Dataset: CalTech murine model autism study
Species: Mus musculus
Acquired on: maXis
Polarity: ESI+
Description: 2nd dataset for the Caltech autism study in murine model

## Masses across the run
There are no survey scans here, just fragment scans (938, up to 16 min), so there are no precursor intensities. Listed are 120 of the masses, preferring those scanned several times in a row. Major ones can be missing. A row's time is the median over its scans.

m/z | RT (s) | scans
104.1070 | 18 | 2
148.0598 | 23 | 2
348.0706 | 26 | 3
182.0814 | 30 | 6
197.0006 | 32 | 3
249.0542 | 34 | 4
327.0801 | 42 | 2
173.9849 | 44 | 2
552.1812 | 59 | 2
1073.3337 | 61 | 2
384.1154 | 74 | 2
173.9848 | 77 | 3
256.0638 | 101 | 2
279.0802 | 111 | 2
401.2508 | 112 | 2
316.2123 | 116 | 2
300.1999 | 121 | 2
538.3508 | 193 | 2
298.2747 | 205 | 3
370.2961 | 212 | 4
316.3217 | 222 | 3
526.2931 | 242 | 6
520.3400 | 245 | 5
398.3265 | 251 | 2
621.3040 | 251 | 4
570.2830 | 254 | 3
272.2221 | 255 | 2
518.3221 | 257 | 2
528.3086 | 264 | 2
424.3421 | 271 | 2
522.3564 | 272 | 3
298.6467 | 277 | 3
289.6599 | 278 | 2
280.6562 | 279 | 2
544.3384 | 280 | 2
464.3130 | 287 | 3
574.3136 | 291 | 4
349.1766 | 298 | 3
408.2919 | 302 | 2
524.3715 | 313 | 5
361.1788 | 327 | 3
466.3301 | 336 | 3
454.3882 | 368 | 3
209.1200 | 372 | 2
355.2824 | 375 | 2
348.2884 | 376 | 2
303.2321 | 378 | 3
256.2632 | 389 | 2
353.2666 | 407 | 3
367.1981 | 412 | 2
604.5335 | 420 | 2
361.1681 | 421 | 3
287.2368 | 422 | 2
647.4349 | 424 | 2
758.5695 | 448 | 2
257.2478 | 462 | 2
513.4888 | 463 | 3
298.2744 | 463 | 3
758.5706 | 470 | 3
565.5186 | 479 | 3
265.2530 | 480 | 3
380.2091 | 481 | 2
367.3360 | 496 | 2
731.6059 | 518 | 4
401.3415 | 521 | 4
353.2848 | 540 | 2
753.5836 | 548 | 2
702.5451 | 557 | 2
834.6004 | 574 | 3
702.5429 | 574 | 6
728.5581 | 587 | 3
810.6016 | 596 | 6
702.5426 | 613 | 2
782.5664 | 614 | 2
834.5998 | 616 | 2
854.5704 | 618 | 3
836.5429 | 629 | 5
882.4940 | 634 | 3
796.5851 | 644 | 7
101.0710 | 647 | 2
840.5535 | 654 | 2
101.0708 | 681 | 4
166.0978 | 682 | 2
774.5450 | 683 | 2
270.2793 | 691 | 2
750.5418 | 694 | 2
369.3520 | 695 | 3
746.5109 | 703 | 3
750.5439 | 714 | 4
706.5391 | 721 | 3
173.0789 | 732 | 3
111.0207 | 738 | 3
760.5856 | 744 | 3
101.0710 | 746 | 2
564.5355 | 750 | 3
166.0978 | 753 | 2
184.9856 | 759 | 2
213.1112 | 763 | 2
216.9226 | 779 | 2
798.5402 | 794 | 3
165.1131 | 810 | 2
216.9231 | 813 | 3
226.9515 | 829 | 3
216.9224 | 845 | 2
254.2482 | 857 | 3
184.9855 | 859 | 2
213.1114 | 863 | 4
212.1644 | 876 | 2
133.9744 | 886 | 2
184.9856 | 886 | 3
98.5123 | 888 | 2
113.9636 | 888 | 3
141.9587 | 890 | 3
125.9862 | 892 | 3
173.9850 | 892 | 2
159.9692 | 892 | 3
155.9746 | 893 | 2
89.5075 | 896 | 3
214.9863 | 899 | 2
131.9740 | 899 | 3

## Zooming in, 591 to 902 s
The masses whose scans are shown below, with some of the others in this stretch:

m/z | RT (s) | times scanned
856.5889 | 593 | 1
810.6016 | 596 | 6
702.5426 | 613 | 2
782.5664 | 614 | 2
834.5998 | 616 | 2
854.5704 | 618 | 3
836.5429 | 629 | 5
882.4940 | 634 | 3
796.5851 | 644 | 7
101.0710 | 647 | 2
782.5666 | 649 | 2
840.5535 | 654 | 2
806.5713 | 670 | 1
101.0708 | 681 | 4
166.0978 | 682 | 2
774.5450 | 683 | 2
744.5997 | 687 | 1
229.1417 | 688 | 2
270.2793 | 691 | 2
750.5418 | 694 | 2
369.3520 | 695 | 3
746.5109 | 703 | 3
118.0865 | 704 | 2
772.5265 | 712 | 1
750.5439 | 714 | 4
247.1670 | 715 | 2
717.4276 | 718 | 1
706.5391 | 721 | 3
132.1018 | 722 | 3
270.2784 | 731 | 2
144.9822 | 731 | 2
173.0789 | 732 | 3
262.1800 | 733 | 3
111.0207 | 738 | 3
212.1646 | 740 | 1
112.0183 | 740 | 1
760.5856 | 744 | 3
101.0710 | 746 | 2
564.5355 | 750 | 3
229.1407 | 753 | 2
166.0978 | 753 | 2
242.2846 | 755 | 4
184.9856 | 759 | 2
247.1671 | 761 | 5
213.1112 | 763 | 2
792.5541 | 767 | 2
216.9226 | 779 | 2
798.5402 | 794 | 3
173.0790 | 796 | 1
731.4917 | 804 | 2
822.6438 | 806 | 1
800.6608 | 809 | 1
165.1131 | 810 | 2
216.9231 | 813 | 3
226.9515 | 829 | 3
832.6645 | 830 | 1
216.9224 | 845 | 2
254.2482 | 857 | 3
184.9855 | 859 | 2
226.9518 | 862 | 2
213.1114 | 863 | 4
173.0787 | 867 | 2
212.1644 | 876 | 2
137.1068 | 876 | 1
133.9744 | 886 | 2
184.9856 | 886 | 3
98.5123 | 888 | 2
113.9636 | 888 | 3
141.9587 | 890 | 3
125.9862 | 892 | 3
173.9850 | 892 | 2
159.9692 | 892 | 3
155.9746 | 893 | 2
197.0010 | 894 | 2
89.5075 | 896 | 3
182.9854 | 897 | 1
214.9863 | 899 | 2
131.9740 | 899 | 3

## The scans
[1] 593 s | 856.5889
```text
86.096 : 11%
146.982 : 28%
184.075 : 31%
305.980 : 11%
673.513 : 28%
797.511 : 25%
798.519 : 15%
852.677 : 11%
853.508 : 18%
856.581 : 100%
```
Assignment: Fragments with one fitting formula: 86.096 C5H12N+. No formula scored well. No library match.

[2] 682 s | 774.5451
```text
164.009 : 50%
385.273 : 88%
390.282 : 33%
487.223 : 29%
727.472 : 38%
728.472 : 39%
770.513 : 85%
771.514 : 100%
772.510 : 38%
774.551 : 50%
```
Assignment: No formula scored well. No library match.

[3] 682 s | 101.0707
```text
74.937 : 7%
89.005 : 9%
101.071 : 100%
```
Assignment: The ion is C4H9N2O+. This scan alone may not settle the call.

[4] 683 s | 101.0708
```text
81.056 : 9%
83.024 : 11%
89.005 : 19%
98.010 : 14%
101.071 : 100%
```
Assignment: The ion is C4H9N2O+. This scan alone may not settle the call.

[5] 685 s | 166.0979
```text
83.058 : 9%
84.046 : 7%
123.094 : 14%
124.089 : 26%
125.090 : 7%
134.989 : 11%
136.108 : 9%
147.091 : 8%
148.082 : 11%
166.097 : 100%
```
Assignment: The ion is C8H12N3O+. This scan alone may not settle the call.

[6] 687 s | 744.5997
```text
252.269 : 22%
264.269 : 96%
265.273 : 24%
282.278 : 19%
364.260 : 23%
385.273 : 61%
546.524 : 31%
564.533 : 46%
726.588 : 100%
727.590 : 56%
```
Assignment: C42H82NO9+; most likely C42H81NO9 as [M+H]+. No structure assigned. (p = 0.97).
Peak formulas, by exact mass: 726.588: C42H80NO8+; 546.524: C36H68NO2+; 385.273: C25H37O3+; 264.269: C18H34N+; 252.269: C17H34N+

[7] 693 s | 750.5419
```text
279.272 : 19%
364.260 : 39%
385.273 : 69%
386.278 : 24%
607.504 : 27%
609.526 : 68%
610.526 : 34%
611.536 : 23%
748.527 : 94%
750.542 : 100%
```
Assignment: The ion is C43H77NO7P+. (p = 0.93). Likely class: Glycerophospholipids.
Peak formulas, by exact mass: 750.542: C43H77NO7P+ precursor; 609.526: C41H69O3+; 385.273: C25H37O3+; 364.260: C18H39NO4P+

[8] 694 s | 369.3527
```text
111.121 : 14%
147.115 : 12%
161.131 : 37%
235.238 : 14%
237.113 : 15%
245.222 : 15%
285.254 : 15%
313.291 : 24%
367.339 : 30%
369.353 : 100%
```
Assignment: The ion is C27H45+. This scan alone may not settle the call.

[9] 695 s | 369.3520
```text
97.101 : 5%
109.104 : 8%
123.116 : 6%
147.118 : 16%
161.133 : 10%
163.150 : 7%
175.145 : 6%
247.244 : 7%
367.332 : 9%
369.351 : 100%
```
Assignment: [M+H-H2O]+ of C27H46O; a weak lead is Cholesterol, CC(C)CCCC(C)C1CCC2C3CC=C4CC(O)CCC4(C)C3CCC12C or something close to it.

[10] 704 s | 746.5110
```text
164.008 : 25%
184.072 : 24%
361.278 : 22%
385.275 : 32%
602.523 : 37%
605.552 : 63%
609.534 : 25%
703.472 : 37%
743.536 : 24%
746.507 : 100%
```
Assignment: No formula scored well. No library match.

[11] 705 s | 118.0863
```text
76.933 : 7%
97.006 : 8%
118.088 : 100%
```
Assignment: Tentative composition C5H12NO2+. This scan alone may not settle the call.

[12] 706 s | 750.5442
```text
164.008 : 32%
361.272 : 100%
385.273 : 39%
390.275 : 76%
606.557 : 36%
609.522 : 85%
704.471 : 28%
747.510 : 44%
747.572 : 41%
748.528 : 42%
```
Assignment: The ion is C43H77NO7P+.

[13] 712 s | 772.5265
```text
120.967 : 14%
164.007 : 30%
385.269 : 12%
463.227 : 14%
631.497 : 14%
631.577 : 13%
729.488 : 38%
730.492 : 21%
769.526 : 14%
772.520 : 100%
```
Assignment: No formula scored well. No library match.

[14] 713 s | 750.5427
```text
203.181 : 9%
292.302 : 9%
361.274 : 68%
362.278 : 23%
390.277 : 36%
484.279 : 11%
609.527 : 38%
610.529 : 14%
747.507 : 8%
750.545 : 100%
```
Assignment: Tentatively the lipid PE O-38:6 (C43H76NO7P, [M+H]+).

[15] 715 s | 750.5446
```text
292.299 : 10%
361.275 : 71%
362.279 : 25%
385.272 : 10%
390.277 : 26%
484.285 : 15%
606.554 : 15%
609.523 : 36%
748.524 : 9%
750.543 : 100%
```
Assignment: Tentatively the lipid PE O-38:6 (C43H76NO7P, [M+H]+).

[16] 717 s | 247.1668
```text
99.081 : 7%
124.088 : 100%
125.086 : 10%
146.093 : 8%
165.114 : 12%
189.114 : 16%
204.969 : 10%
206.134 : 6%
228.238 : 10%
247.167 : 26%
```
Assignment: Tentative composition C12H19N6+. This scan alone may not settle the call.

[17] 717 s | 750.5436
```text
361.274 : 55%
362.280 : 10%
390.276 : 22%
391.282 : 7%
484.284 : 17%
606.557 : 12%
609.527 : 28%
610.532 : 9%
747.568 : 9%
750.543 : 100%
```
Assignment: C43H77NO7P+; most likely C43H76NO7P as [M+H]+. No structure assigned. (p = 0.93). Likely class: Glycerophospholipids.
Peak formulas, by exact mass: 750.543: C43H77NO7P+ precursor; 609.527: C41H69O3+; 484.284: C25H43NO6P+; 390.276: C20H41NO4P+; 361.274: C23H37O3+

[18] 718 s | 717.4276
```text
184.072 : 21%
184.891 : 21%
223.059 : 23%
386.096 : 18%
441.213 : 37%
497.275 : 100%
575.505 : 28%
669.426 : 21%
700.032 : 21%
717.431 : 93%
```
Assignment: Losses from the precursor: CH4S to 669.426. No formula scored well. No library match.

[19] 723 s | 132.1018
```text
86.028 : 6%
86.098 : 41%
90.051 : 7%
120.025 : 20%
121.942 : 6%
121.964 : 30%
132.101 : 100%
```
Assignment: Tentative composition C6H14NO2+.

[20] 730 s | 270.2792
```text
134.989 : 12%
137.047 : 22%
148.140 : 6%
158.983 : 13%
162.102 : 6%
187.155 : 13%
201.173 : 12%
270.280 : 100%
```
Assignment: Tentative composition C17H36NO+. This scan alone may not settle the call.

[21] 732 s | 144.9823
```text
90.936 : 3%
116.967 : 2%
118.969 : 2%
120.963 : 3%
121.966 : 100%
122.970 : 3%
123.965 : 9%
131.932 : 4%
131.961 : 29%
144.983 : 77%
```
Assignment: Reads as inorganic or metal-containing ion. (p = 0.80)

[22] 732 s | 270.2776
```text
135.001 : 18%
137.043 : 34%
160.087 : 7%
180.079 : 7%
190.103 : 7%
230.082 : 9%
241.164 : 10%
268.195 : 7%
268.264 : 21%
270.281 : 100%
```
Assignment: No formula scored well. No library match.

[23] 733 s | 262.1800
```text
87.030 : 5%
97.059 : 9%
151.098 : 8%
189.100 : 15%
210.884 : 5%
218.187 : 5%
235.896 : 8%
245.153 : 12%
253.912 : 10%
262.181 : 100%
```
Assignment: Tentative composition C16H24NO2+. This scan alone may not settle the call.

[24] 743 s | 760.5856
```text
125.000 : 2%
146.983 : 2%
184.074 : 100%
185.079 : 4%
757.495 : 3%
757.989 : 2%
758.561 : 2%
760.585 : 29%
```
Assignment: C42H83NO8P+; most likely C42H82NO8P as [M+H]+. No structure assigned. (p = 0.87). Likely class: Glycerophospholipids. This scan alone may not settle the call.
Peak formulas, by exact mass: 760.585: C42H83NO8P+ precursor; 184.074: C5H15NO4P+

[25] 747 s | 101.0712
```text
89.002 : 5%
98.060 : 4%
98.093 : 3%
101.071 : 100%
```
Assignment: Tentative composition C4H9N2O+. This scan alone may not settle the call.

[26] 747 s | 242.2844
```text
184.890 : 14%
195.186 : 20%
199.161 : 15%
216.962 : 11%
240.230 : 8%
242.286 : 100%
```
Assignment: The ion is C16H36N+.

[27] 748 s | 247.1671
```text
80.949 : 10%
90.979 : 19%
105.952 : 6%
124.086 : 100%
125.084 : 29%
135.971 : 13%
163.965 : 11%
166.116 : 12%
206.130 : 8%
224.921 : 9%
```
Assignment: Tentative composition C12H19N6+. This scan alone may not settle the call. (p = 0.90).
Peak formulas, by exact mass: 124.086: C6H10N3+

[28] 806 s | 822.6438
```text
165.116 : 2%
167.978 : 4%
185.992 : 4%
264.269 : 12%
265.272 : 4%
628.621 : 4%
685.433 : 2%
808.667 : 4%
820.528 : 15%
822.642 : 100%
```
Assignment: The ion is C46H89NNaO9+. Another ion of the same compound would help confirm this.

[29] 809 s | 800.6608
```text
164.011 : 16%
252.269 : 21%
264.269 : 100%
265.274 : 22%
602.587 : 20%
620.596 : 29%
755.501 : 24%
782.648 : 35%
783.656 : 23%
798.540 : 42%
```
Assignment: C46H90NO9+; most likely C46H89NO9 as [M+H]+. No structure assigned. (p = 0.97).
Peak formulas, by exact mass: 620.596: C40H78NO3+; 602.587: C40H76NO2+; 264.269: C18H34N+; 252.269: C17H34N+

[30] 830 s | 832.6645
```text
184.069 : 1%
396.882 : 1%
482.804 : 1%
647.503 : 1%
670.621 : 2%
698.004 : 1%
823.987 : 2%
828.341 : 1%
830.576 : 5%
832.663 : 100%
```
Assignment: No formula scored well. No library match.

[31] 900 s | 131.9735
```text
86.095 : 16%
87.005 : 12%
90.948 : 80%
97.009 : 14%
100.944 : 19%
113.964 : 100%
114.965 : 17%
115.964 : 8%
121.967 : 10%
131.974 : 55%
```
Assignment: Reads as inorganic or metal-containing ion. (p = 0.80)

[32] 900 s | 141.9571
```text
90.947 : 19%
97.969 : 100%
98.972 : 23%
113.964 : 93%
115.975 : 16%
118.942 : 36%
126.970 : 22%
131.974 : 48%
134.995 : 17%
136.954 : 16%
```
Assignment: Reads as inorganic or metal-containing ion. (p = 0.80)

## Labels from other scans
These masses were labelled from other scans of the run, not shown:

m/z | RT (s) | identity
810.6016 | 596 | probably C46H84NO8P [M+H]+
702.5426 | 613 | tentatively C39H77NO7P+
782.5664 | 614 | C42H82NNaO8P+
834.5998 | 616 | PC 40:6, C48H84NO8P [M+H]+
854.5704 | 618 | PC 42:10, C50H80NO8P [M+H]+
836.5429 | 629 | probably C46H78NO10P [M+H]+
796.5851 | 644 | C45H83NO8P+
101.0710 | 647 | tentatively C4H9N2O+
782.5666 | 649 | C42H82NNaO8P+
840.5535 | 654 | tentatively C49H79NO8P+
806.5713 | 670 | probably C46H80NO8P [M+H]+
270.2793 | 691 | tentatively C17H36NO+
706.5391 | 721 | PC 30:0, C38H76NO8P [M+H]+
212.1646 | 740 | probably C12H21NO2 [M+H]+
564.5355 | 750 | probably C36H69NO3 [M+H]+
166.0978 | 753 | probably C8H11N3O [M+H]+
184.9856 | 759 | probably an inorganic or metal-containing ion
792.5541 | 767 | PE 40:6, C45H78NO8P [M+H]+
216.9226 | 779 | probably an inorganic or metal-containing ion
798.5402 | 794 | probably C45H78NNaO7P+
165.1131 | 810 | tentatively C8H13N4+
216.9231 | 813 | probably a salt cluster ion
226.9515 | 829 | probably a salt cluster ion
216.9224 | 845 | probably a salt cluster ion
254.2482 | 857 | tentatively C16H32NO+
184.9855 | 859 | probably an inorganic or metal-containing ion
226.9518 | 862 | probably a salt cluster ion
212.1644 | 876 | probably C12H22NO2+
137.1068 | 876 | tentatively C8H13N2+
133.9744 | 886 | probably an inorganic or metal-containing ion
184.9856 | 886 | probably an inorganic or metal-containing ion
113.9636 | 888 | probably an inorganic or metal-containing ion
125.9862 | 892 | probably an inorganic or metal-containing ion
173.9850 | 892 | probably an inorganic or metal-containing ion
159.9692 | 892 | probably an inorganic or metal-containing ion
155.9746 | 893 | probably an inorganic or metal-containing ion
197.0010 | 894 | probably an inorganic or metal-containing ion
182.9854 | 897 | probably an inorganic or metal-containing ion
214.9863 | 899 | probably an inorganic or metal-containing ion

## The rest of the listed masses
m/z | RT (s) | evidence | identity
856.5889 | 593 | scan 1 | unknown
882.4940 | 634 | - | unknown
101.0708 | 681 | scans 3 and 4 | probably C4H9N2O+
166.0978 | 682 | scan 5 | probably C8H12N3O+
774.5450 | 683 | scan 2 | unknown
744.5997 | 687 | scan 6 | probably C42H81NO9 [M+H]+
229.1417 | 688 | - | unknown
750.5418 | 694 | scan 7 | C43H77NO7P+
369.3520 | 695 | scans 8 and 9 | tentatively Cholesterol or an isomer, C27H46O [M+H-H2O]+
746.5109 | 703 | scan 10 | unknown
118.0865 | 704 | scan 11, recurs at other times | tentatively C5H12NO2+ (perhaps background, or a peak's tail)
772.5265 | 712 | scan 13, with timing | probably [M+Na]+ of the molecule that gives 750.5439 (tentatively PE O-38:6)
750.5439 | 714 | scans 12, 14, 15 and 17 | tentatively PE O-38:6, C43H76NO7P [M+H]+
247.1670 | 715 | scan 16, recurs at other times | tentatively C12H19N6+ (perhaps background, or a peak's tail)
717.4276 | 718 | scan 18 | unknown
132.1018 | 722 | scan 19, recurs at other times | tentatively C6H14NO2+ (perhaps background, or a peak's tail)
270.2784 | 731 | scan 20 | tentatively C17H36NO+
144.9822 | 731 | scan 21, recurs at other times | probably an inorganic or metal-containing ion (perhaps background, or a peak's tail)
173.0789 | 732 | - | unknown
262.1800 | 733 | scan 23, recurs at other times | tentatively C16H24NO2+ (perhaps background, or a peak's tail)
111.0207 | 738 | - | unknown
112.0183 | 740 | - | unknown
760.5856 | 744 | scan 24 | probably C42H82NO8P [M+H]+
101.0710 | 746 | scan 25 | tentatively C4H9N2O+
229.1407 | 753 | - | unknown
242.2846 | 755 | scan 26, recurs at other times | probably C16H36N+ (perhaps background, or a peak's tail)
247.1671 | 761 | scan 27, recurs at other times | tentatively C12H19N6+ (perhaps background, or a peak's tail)
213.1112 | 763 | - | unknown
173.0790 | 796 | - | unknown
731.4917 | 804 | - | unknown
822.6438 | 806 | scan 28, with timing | probably [M+Na]+ of the molecule that gives 800.6608 (C46H89NO9)
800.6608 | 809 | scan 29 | probably C46H89NO9 [M+H]+
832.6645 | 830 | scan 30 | unknown
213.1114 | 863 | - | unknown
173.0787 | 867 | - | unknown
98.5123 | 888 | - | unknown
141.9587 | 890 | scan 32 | probably an inorganic or metal-containing ion
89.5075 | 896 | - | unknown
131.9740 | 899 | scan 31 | probably an inorganic or metal-containing ion

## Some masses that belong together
- At 714 s, 2 masses probably come from one molecule, tentatively PE O-38:6 (C43H76NO7P): 750.5439 [M+H]+ and 772.5265 [M+Na]+.
- At 809 s, 2 masses probably come from one molecule, C46H89NO9: 800.6608 [M+H]+ and 822.6438 [M+Na]+.